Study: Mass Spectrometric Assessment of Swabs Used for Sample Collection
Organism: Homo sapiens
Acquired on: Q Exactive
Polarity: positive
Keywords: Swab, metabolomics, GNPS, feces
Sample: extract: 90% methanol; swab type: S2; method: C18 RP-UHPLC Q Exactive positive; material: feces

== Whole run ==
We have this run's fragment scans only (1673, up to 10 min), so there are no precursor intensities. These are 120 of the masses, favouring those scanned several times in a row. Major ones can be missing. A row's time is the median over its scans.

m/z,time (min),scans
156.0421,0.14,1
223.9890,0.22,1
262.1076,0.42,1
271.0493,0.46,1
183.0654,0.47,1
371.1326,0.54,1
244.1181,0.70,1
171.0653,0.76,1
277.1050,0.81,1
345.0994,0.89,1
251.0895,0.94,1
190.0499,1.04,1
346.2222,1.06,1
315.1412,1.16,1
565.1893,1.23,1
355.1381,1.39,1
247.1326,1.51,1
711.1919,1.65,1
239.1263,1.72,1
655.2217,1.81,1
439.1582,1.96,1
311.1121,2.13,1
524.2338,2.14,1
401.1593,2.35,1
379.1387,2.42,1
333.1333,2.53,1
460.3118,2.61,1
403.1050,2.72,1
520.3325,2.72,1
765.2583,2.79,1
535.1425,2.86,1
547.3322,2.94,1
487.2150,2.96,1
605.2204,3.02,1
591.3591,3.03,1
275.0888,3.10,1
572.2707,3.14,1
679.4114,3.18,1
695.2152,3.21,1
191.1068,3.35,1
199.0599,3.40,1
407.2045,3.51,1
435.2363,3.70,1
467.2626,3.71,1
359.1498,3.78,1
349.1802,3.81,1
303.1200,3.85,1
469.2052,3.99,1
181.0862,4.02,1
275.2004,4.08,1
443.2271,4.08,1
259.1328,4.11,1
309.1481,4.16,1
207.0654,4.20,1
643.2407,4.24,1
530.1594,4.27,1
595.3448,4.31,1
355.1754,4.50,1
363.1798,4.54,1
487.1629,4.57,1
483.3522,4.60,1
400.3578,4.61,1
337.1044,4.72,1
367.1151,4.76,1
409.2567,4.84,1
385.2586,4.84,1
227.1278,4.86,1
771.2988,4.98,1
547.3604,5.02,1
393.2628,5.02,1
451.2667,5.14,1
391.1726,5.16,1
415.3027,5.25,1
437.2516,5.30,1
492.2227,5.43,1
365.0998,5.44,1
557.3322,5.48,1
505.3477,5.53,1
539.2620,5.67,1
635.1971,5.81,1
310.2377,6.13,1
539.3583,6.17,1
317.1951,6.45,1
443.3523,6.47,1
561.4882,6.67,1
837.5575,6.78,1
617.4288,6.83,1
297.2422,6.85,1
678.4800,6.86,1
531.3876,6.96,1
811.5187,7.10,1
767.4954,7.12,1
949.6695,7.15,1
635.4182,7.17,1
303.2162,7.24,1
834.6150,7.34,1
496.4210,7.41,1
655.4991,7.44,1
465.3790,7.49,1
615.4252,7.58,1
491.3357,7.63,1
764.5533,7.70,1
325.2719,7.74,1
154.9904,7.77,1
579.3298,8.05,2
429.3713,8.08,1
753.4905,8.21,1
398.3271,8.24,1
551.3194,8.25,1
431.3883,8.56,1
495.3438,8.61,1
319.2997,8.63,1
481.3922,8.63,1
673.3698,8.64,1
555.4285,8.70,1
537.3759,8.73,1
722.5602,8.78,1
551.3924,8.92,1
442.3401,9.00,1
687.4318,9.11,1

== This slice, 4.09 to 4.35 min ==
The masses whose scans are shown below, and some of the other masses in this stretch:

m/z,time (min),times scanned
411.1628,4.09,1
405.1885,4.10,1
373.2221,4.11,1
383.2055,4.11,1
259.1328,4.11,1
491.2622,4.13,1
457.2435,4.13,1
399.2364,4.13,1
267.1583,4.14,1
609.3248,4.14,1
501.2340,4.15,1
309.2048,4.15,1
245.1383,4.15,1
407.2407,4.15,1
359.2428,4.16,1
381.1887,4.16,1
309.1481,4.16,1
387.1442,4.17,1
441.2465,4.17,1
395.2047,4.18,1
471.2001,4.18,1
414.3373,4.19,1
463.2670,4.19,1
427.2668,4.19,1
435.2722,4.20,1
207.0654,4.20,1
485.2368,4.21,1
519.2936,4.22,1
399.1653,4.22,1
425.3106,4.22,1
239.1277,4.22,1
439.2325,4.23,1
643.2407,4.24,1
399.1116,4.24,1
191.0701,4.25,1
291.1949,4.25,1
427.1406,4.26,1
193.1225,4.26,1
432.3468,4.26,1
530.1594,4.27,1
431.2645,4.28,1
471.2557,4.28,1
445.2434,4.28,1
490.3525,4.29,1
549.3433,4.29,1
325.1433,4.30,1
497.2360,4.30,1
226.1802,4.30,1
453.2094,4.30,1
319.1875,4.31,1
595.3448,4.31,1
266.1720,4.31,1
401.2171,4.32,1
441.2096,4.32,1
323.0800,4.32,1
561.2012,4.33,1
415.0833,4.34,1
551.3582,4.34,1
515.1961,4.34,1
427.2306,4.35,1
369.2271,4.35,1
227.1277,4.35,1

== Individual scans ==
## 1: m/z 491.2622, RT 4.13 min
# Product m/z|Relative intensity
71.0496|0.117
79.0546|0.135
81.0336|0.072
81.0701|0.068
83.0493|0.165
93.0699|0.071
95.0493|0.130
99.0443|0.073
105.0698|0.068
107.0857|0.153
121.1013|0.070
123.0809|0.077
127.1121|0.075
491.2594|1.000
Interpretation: Best ion formula, uncertain: C25H40NaO8+. This scan alone may not settle the call. Confidence 0.81.
Peaks:
- 71.0496: C4H7O+
- 79.0546: C6H7+
- 81.0336: C5H5O+
- 81.0701: C6H9+
- 83.0493: C5H7O+
- 93.0699: C7H9+
- 95.0493: C6H7O+
- 99.0443: C5H7O2+
- 105.0698: C8H9+
- 107.0857: C8H11+
- 121.1013: C9H13+
- 123.0809: C8H11O+
- 127.1121: C8H15O+
- 491.2594: precursor

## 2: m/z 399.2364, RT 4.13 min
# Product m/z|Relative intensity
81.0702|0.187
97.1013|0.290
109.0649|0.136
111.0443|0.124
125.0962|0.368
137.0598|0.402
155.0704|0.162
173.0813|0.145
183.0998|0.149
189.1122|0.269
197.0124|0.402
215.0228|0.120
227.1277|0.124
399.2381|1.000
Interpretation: Best ion formula, uncertain: C19H36NaO7+. Confidence 0.63.
Peaks:
- 81.0702: C6H9+
- 97.1013: C7H13+
- 109.0649: C7H9O+
- 111.0443: C6H7O2+
- 125.0962: C8H13O+
- 137.0598: C8H9O2+
- 155.0704: C8H11O3+
- 173.0813: C8H13O4+
- 183.0998: C8H16NaO3+
- 189.1122: C9H17O4+
- 227.1277: C12H19O4+
- 399.2381: precursor

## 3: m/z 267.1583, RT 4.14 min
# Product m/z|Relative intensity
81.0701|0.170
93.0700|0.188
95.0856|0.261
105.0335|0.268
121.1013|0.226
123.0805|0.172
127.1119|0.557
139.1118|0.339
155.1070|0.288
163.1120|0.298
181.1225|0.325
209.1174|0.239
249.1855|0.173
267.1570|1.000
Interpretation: Mass differences fit C6H10O4 to 121.1013. Formula candidates: C15H23O4+ 0.85. Assuming C15H23O4+: fragments: 209.1174 C12H17O3+, 181.1225 C11H17O2+, 163.1120 C11H15O+, 155.1070 C9H15O2+, 139.1118 C9H15O+, 127.1119 C8H15O+, 123.0805 C8H11O+, 121.1013 C9H13+, 105.0335 C7H5O+, 95.0856 C7H11+, 93.0700 C7H9+, 81.0701 C6H9+. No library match. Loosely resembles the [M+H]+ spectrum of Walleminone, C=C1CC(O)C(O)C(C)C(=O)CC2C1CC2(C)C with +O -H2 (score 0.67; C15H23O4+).

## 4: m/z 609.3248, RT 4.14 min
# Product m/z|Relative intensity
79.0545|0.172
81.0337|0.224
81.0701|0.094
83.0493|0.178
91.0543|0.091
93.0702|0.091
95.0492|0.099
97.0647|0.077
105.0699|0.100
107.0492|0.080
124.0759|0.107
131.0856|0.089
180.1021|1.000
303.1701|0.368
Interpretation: By mass alone: 131.0856 C10H11+, 124.0759 C7H10NO+, 107.0492 C7H7O+, 105.0699 C8H9+, 95.0492 C6H7O+, 93.0702 C7H9+, 91.0543 C7H7+, 83.0493 C5H7O+, 81.0701 C6H9+, 81.0337 C5H5O+, 79.0545 C6H7+. Formula: undetermined. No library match.

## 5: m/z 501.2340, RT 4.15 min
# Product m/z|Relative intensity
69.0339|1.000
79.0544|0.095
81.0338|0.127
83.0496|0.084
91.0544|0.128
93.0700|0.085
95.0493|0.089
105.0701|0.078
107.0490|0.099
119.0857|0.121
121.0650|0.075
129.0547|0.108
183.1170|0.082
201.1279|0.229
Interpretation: Formula candidates: C24H37O11+ 0.67. Assuming C24H37O11+: assigned product ions: 201.1279 C14H17O+, 183.1170 C14H15+, 129.0547 C6H9O3+, 121.0650 C8H9O+, 119.0857 C9H11+, 107.0490 C7H7O+, 105.0701 C8H9+, 95.0493 C6H7O+, 93.0700 C7H9+, 91.0544 C7H7+, 83.0496 C5H7O+, 81.0338 C5H5O+, 79.0544 C6H7+, 69.0339 C4H5O+. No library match.

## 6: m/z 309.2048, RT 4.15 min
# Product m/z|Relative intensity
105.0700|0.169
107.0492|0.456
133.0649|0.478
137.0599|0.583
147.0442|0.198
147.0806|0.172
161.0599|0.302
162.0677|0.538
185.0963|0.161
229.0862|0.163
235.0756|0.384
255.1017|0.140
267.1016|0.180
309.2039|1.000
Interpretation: By mass alone: 107.0492 C7H7O+, 105.0700 C8H9+. Formula candidates: C18H29O4+ 0.37. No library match.

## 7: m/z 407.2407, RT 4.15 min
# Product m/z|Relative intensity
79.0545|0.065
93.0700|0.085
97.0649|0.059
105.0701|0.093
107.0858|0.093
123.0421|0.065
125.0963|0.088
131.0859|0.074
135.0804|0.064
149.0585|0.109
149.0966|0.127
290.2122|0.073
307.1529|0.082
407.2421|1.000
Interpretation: By mass alone: 149.0966 C10H13O+, 135.0804 C9H11O+, 131.0859 C10H11+, 125.0963 C8H13O+, 107.0858 C8H11+, 105.0701 C8H9+, 97.0649 C6H9O+, 93.0700 C7H9+, 79.0545 C6H7+. Formula: undetermined. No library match.

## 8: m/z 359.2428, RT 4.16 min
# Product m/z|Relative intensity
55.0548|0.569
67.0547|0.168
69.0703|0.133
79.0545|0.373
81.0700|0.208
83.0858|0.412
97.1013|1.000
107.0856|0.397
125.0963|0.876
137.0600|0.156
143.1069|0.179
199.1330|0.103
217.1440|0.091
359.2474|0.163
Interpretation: Best ion formula, uncertain: C19H35O6+. This ion alone may not settle the call. Confidence 0.70.
Peaks:
- 55.0548: C4H7+
- 67.0547: C5H7+
- 69.0703: C5H9+
- 79.0545: C6H7+
- 81.0700: C6H9+
- 83.0858: C6H11+
- 97.1013: C7H13+
- 107.0856: C8H11+
- 125.0963: C8H13O+
- 137.0600: C8H9O2+
- 143.1069: C8H15O2+
- 199.1330: C11H19O3+
- 217.1440: C11H21O4+
- 359.2474: precursor

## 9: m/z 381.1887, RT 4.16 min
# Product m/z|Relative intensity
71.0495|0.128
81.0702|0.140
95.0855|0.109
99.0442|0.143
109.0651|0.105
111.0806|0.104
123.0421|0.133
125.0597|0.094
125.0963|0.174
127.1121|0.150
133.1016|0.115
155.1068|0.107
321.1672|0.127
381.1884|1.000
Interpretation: Best ion formula, uncertain: C18H30NaO7+. The call may need more than this one scan. Confidence 0.51.
Peaks:
- 71.0495: C4H7O+
- 81.0702: C6H9+
- 95.0855: C7H11+
- 99.0442: C5H7O2+
- 109.0651: C7H9O+
- 111.0806: C7H11O+
- 123.0421: C5H8NaO2+
- 125.0597: C7H9O2+
- 125.0963: C8H13O+
- 127.1121: C8H15O+
- 133.1016: C10H13+
- 155.1068: C9H15O2+
- 321.1672: C16H26NaO5+
- 381.1884: precursor

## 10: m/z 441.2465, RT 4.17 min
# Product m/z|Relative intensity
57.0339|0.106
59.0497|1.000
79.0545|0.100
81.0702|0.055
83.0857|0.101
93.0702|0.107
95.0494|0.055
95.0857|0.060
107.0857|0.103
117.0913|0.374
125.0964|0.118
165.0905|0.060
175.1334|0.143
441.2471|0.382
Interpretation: By mass alone: 125.0964 C8H13O+, 117.0913 C6H13O2+, 107.0857 C8H11+, 95.0857 C7H11+, 95.0494 C6H7O+, 93.0702 C7H9+, 83.0857 C6H11+, 81.0702 C6H9+, 79.0545 C6H7+, 59.0497 C3H7O+, 57.0339 C3H5O+. Formula candidates: C23H37O8+ 0.13. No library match.

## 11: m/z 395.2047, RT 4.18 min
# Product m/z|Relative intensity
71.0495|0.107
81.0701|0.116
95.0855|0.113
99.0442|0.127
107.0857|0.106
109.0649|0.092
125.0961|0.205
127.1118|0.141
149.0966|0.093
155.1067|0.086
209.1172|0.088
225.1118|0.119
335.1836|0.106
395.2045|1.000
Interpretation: Best ion formula, uncertain: C19H32NaO7+. This ion alone may not settle the call. Confidence 0.58.
Peaks:
- 71.0495: C4H7O+
- 81.0701: C6H9+
- 95.0855: C7H11+
- 99.0442: C5H7O2+
- 107.0857: C8H11+
- 109.0649: C7H9O+
- 125.0961: C8H13O+
- 127.1118: C8H15O+
- 149.0966: C10H13O+
- 155.1067: C9H15O2+
- 209.1172: C12H17O3+
- 225.1118: C12H17O4+
- 335.1836: C17H28NaO5+
- 395.2045: precursor

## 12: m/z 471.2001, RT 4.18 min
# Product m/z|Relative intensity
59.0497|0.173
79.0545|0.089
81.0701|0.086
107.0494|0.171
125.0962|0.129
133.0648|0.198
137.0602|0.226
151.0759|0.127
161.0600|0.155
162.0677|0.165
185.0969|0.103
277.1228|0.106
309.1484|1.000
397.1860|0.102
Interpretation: Best ion formula, uncertain: C26H31O8+. Confidence 0.75.
Peaks:
- 59.0497: C3H7O+
- 79.0545: C6H7+
- 81.0701: C6H9+
- 107.0494: C7H7O+
- 125.0962: C8H13O+
- 133.0648: C9H9O+
- 137.0602: C8H9O2+
- 151.0759: C9H11O2+
- 161.0600: C10H9O2+
- 162.0677: C10H10O2+•
- 185.0969: C13H13O+
- 277.1228: C19H17O2+
- 309.1484: C20H21O3+

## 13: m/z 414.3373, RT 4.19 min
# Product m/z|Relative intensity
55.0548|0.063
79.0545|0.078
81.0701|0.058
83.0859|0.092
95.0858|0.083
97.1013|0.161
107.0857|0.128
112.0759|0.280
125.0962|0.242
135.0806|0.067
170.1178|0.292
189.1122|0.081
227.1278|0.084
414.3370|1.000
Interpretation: Best ion formula, uncertain: C27H44NO2+. This scan alone may not settle the call. Confidence 0.87.
Ranked candidates for C27H43NO2 [M+H]+:
- 9% CC1C=CC2(NC1)OC1CC3C4CCC5CC(O)CCC5(C)C4CCC3(C)C1C2C (in silico)
- 5% CC1CNC2=C(C1)OC1CC3C4CCC5CC(O)CCC5(C)C4CCC3(C)C1C2C
- 4% CC1CN=C(C(C)C2CCC3C4CCC5CC(O)CCC5(C)C4CCC23C)C(=O)C1
- 82% not listed
Peaks:
- 55.0548: C4H7+
- 79.0545: C6H7+
- 81.0701: C6H9+
- 83.0859: C6H11+
- 95.0858: C7H11+
- 97.1013: C7H13+
- 107.0857: C8H11+
- 112.0759: C6H10NO+
- 125.0962: C8H13O+
- 135.0806: C9H11O+
- 170.1178: C9H16NO2+
- 414.3370: precursor

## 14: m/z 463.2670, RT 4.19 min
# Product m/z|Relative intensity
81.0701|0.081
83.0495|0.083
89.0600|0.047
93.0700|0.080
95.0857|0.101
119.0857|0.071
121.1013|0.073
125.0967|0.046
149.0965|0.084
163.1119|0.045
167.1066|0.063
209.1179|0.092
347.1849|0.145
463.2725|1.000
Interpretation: By mass alone: 163.1119 C11H15O+, 149.0965 C10H13O+, 125.0967 C8H13O+, 121.1013 C9H13+, 119.0857 C9H11+, 95.0857 C7H11+, 93.0700 C7H9+, 89.0600 C4H9O2+, 83.0495 C5H7O+, 81.0701 C6H9+. Formula candidates: C26H39O7+ 0.26. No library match.

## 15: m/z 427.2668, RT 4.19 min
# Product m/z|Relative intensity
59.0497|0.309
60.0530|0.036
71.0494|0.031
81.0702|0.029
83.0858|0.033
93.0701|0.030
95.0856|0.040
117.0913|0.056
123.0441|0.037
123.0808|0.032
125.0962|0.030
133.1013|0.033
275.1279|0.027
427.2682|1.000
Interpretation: By mass alone: 133.1013 C10H13+, 125.0962 C8H13O+, 123.0808 C8H11O+, 123.0441 C7H7O2+, 117.0913 C6H13O2+, 95.0856 C7H11+, 93.0701 C7H9+, 83.0858 C6H11+, 81.0702 C6H9+, 71.0494 C4H7O+, 59.0497 C3H7O+. Formula candidates: C21H40NaO7+ 0.15. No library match. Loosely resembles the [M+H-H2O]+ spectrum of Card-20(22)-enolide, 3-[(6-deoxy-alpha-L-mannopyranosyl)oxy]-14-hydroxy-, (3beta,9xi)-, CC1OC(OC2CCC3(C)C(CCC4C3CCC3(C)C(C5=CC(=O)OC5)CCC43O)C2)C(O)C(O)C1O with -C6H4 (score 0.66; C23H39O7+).

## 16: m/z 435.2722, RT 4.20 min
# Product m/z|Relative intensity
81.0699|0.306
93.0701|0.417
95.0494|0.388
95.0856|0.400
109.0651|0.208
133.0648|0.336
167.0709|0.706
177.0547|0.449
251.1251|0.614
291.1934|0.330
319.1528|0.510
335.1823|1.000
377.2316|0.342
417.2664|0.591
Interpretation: By mass alone: 167.0709 C9H11O3+, 109.0651 C7H9O+, 95.0856 C7H11+, 95.0494 C6H7O+, 93.0701 C7H9+, 81.0699 C6H9+. Formula candidates: C23H40NaO6+ 0.16. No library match.

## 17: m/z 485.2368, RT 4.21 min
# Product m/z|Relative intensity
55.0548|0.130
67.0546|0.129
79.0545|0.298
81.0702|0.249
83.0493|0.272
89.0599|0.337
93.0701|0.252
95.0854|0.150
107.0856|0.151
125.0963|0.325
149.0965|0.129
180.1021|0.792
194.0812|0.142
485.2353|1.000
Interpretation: By mass alone: 149.0965 C10H13O+, 125.0963 C8H13O+, 107.0856 C8H11+, 95.0854 C7H11+, 93.0701 C7H9+, 89.0599 C4H9O2+, 83.0493 C5H7O+, 81.0702 C6H9+, 79.0545 C6H7+, 67.0546 C5H7+, 55.0548 C4H7+. Formula: undetermined. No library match.

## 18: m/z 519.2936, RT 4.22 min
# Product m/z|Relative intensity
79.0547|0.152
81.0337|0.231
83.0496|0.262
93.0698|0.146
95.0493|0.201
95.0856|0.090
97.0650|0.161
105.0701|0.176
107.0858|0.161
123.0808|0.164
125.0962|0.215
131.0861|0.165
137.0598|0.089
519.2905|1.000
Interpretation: By mass alone: 131.0861 C10H11+, 125.0962 C8H13O+, 123.0808 C8H11O+, 107.0858 C8H11+, 105.0701 C8H9+, 97.0650 C6H9O+, 95.0856 C7H11+, 95.0493 C6H7O+, 93.0698 C7H9+, 83.0496 C5H7O+, 81.0337 C5H5O+, 79.0547 C6H7+. Formula candidates: C29H43O8+ 0.33. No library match.

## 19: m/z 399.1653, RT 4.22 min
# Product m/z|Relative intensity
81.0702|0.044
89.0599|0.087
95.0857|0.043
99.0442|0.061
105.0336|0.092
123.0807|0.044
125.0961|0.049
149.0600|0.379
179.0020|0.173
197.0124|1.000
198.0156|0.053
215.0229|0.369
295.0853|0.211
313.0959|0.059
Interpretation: Composition C19H27O9+; not identified further. This scan alone may not settle the call. Much of the strong signal is not assigned to this ion.

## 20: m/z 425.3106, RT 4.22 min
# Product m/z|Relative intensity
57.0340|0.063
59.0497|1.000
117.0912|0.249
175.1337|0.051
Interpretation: Tentative: PPG (7) (C21H44O8, [M+H]+), CC(O)COC(C)COC(C)COC(C)COC(C)COC(C)COC(C)CO, or a close isomer. Belongs to Organooxygen compounds.
Peaks:
- 57.0340: C3H5O+
- 59.0497: C3H7O+
- 117.0912: C6H13O2+
- 175.1337: C9H19O3+

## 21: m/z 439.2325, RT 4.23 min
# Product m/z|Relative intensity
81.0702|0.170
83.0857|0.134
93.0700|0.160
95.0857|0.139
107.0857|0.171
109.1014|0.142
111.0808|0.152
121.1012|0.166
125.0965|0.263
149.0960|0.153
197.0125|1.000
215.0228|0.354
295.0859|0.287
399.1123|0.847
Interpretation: By mass alone: 125.0965 C8H13O+, 121.1012 C9H13+, 111.0808 C7H11O+, 109.1014 C8H13+, 107.0857 C8H11+, 95.0857 C7H11+, 93.0700 C7H9+, 83.0857 C6H11+, 81.0702 C6H9+. Formula: undetermined. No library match.

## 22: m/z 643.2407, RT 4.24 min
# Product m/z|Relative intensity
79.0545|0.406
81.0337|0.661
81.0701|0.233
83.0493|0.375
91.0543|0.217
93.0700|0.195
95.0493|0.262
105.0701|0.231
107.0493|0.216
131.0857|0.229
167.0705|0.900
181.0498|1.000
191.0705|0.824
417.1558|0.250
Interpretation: Ion C33H39O13+, likely [M+H]+ of C33H38O13; structure open. This scan alone may not settle the call. Confidence 0.72.
Peaks:
- 79.0545: C6H7+
- 81.0337: C5H5O+
- 81.0701: C6H9+
- 83.0493: C5H7O+
- 91.0543: C7H7+
- 93.0700: C7H9+
- 95.0493: C6H7O+
- 105.0701: C8H9+
- 107.0493: C7H7O+
- 131.0857: C10H11+
- 167.0705: C9H11O3+
- 181.0498: C9H9O4+
- 191.0705: C11H11O3+
- 417.1558: C22H25O8+

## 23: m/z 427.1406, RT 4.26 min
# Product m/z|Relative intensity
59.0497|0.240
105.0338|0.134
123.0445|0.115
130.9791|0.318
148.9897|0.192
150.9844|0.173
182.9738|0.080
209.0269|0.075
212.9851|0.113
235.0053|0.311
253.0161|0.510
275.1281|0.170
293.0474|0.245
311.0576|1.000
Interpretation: By mass alone: 123.0445 C7H7O2+, 59.0497 C3H7O+. Formula: undetermined. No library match.

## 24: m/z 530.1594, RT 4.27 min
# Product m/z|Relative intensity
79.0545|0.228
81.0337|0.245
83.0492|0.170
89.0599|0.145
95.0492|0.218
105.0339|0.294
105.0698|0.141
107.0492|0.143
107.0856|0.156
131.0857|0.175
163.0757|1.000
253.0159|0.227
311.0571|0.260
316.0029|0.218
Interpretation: Formula candidates: C33H24NO6+ 0.59; C25H28N3O8S+ 0.21. Assuming C33H24NO6+: assigned product ions: 163.0757 C10H11O2+, 131.0857 C10H11+, 107.0856 C8H11+, 107.0492 C7H7O+, 105.0698 C8H9+, 105.0339 C7H5O+, 95.0492 C6H7O+, 83.0492 C5H7O+, 81.0337 C5H5O+, 79.0545 C6H7+. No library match.

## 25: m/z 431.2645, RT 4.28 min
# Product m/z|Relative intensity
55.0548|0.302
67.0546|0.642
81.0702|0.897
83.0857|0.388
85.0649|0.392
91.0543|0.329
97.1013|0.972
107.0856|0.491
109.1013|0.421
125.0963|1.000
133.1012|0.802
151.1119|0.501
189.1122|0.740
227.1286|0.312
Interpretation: Ion C22H39O8+, likely [M+H]+ of C22H38O8; structure open. Confidence 0.82.
Peaks:
- 55.0548: C4H7+
- 67.0546: C5H7+
- 81.0702: C6H9+
- 83.0857: C6H11+
- 85.0649: C5H9O+
- 91.0543: C7H7+
- 97.1013: C7H13+
- 107.0856: C8H11+
- 109.1013: C8H13+
- 125.0963: C8H13O+
- 133.1012: C10H13+
- 151.1119: C10H15O+
- 189.1122: C9H17O4+
- 227.1286: C12H19O4+

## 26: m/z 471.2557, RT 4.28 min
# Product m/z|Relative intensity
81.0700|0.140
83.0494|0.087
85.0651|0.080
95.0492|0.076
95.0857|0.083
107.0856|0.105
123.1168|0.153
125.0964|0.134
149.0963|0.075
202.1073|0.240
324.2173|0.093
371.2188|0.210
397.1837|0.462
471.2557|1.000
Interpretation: Best ion formula, uncertain: C20H35N6O7+. The call may need more than this one scan. Confidence 0.53.
Peaks:
- 81.0700: C6H9+
- 83.0494: C5H7O+
- 85.0651: C5H9O+
- 95.0492: C6H7O+
- 95.0857: C7H11+
- 107.0856: C8H11+
- 123.1168: C9H15+
- 125.0964: C8H13O+
- 149.0963: C10H13O+
- 202.1073: C9H16NO4+
- 397.1837: C16H25N6O6+
- 471.2557: precursor

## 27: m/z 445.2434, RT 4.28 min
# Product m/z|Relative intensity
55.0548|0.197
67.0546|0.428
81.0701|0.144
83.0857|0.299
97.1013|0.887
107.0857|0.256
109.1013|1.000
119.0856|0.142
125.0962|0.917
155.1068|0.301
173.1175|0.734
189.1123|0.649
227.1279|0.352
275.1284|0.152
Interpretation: Ion C22H37O9+, likely [M+H]+ of C22H36O9; structure open. Confidence 0.72.
Peaks:
- 55.0548: C4H7+
- 67.0546: C5H7+
- 81.0701: C6H9+
- 83.0857: C6H11+
- 97.1013: C7H13+
- 107.0857: C8H11+
- 109.1013: C8H13+
- 119.0856: C9H11+
- 125.0962: C8H13O+
- 155.1068: C9H15O2+
- 173.1175: C9H17O3+
- 189.1123: C9H17O4+
- 227.1279: C12H19O4+

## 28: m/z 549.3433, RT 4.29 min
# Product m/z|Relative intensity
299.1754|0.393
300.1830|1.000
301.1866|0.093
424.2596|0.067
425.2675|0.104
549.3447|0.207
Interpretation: Formula candidates: C32H45N4O4+ 0.13. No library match.

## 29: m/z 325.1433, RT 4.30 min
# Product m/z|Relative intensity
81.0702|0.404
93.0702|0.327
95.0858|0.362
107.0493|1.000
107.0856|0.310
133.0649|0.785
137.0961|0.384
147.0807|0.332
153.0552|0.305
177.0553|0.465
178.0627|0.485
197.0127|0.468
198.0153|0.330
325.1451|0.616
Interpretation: Best ion formula, uncertain: C20H21O4+. Confidence 0.81.
Peaks:
- 81.0702: C6H9+
- 93.0702: C7H9+
- 95.0858: C7H11+
- 107.0493: C7H7O+
- 107.0856: C8H11+
- 133.0649: C9H9O+
- 137.0961: C9H13O+
- 147.0807: C10H11O+
- 153.0552: C8H9O3+
- 177.0553: C10H9O3+
- 178.0627: C10H10O3+•
- 325.1451: precursor

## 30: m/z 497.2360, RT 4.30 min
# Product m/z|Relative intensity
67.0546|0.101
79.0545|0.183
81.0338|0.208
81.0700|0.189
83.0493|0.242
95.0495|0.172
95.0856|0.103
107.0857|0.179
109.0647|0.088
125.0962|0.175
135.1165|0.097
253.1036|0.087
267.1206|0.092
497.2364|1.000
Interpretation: By mass alone: 135.1165 C10H15+, 125.0962 C8H13O+, 107.0857 C8H11+, 95.0856 C7H11+, 95.0495 C6H7O+, 83.0493 C5H7O+, 81.0700 C6H9+, 81.0338 C5H5O+, 79.0545 C6H7+, 67.0546 C5H7+. Formula: undetermined. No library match.

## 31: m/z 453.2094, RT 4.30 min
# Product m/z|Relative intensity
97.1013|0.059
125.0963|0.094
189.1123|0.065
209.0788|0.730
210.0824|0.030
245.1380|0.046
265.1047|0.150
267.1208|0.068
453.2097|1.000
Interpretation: Ion C21H34NaO9+, likely [M+Na]+ of C21H34O9; structure open. Confidence 0.89.
Peaks:
- 97.1013: C7H13+
- 125.0963: C8H13O+
- 189.1123: C9H17O4+
- 209.0788: C9H14NaO4+
- 245.1380: C12H21O5+
- 265.1047: C12H18NaO5+
- 267.1208: C12H20NaO5+
- 453.2097: precursor

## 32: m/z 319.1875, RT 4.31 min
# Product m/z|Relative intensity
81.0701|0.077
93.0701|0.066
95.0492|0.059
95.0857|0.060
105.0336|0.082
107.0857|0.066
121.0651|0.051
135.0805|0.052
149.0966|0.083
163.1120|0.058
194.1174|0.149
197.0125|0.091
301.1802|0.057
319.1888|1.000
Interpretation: By mass alone: 163.1120 C11H15O+, 149.0966 C10H13O+, 135.0805 C9H11O+, 121.0651 C8H9O+, 107.0857 C8H11+, 95.0857 C7H11+, 95.0492 C6H7O+, 93.0701 C7H9+, 81.0701 C6H9+. Formula: undetermined. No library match.

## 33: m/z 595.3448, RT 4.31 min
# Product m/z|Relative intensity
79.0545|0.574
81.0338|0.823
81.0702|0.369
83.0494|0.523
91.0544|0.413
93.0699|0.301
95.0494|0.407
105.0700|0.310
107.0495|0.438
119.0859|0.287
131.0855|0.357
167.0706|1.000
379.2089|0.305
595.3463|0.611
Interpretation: By mass alone: 131.0855 C10H11+, 119.0859 C9H11+, 107.0495 C7H7O+, 105.0700 C8H9+, 95.0494 C6H7O+, 93.0699 C7H9+, 91.0544 C7H7+, 83.0494 C5H7O+, 81.0702 C6H9+, 81.0338 C5H5O+, 79.0545 C6H7+. Formula candidates: C30H52NaO10+ 0.29. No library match.

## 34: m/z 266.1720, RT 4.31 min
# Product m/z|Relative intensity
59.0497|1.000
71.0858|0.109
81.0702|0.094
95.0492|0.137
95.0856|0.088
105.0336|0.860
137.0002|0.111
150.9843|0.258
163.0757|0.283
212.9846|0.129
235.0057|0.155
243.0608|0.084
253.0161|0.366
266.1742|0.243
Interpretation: By mass alone: 95.0856 C7H11+, 81.0702 C6H9+, 71.0858 C5H11+, 59.0497 C3H7O+. Formula: undetermined. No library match.

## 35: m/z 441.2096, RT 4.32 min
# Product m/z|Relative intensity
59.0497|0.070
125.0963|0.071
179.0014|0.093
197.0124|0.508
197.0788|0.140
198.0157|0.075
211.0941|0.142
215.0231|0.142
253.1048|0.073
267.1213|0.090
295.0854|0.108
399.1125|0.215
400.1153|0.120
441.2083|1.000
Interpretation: Best ion formula, uncertain: C20H34NaO9+.

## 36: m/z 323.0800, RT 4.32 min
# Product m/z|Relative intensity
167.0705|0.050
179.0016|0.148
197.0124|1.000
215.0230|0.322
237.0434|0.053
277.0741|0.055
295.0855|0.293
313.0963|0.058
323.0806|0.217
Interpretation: Likely metal adduct ion. Confidence 0.71.

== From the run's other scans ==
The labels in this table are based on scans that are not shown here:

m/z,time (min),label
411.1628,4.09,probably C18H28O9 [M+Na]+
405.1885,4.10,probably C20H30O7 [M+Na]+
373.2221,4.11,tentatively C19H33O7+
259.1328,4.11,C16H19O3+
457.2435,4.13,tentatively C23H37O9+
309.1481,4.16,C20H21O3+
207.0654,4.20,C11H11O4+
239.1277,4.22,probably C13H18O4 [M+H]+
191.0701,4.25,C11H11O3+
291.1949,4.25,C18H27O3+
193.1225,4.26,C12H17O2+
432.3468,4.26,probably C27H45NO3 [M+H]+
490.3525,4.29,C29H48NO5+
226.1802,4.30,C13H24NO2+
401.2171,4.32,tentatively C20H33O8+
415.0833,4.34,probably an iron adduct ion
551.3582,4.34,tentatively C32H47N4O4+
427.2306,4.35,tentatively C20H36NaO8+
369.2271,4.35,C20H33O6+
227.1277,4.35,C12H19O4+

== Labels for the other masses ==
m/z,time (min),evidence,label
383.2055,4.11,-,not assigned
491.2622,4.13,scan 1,tentatively C25H40NaO8+
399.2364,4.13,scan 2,tentatively C19H36NaO7+
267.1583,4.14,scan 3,not assigned
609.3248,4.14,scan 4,not assigned
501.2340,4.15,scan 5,not assigned
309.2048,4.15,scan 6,not assigned
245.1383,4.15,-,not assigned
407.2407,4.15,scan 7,not assigned
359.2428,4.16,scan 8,tentatively C19H35O6+
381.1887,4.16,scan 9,tentatively C18H30NaO7+
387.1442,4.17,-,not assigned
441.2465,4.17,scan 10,not assigned
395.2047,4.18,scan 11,tentatively C19H32NaO7+
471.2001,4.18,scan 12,tentatively C26H31O8+
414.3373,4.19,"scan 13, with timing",probably [M+H-H2O]+ of the molecule that gives 432.3468 (C27H45NO3)
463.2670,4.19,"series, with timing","probably [M+K]+ of the molecule that gives 425.3106 (tentatively PPG (7) or an isomer), usually a lab contaminant"
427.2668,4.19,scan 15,not assigned
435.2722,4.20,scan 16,not assigned
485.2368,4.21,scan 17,not assigned
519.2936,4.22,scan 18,not assigned
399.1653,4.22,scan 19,probably C19H27O9+ (the spectrum may be mixed)
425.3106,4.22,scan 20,"tentatively PPG (7) or an isomer, C21H44O8 [M+H]+, usually a lab contaminant"
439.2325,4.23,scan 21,not assigned
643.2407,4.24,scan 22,probably C33H38O13 [M+H]+
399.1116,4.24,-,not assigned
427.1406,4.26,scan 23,not assigned
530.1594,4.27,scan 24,not assigned
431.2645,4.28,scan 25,probably C22H38O8 [M+H]+
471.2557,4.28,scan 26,tentatively C20H35N6O7+
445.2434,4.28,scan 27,probably C22H36O9 [M+H]+
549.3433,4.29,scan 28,not assigned
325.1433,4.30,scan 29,tentatively C20H21O4+
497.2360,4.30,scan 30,not assigned
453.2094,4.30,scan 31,probably C21H34O9 [M+Na]+
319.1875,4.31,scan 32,not assigned
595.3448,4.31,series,"probably an ethoxylated polymer, in a series with steps of C2H4O"
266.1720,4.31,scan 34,not assigned
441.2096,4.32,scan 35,tentatively C20H34NaO9+
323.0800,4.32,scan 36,probably a metal adduct ion
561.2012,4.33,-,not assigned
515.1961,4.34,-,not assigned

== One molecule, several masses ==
- At 4.22 min, 2 masses probably come from one molecule, tentatively PPG (7) or an isomer (C21H44O8), usually a lab contaminant: 425.3106 [M+H]+ and 463.2670 [M+K]+.
- At 4.26 min, 2 masses probably come from one molecule, C27H45NO3: 432.3468 [M+H]+ and 414.3373 [M+H-H2O]+.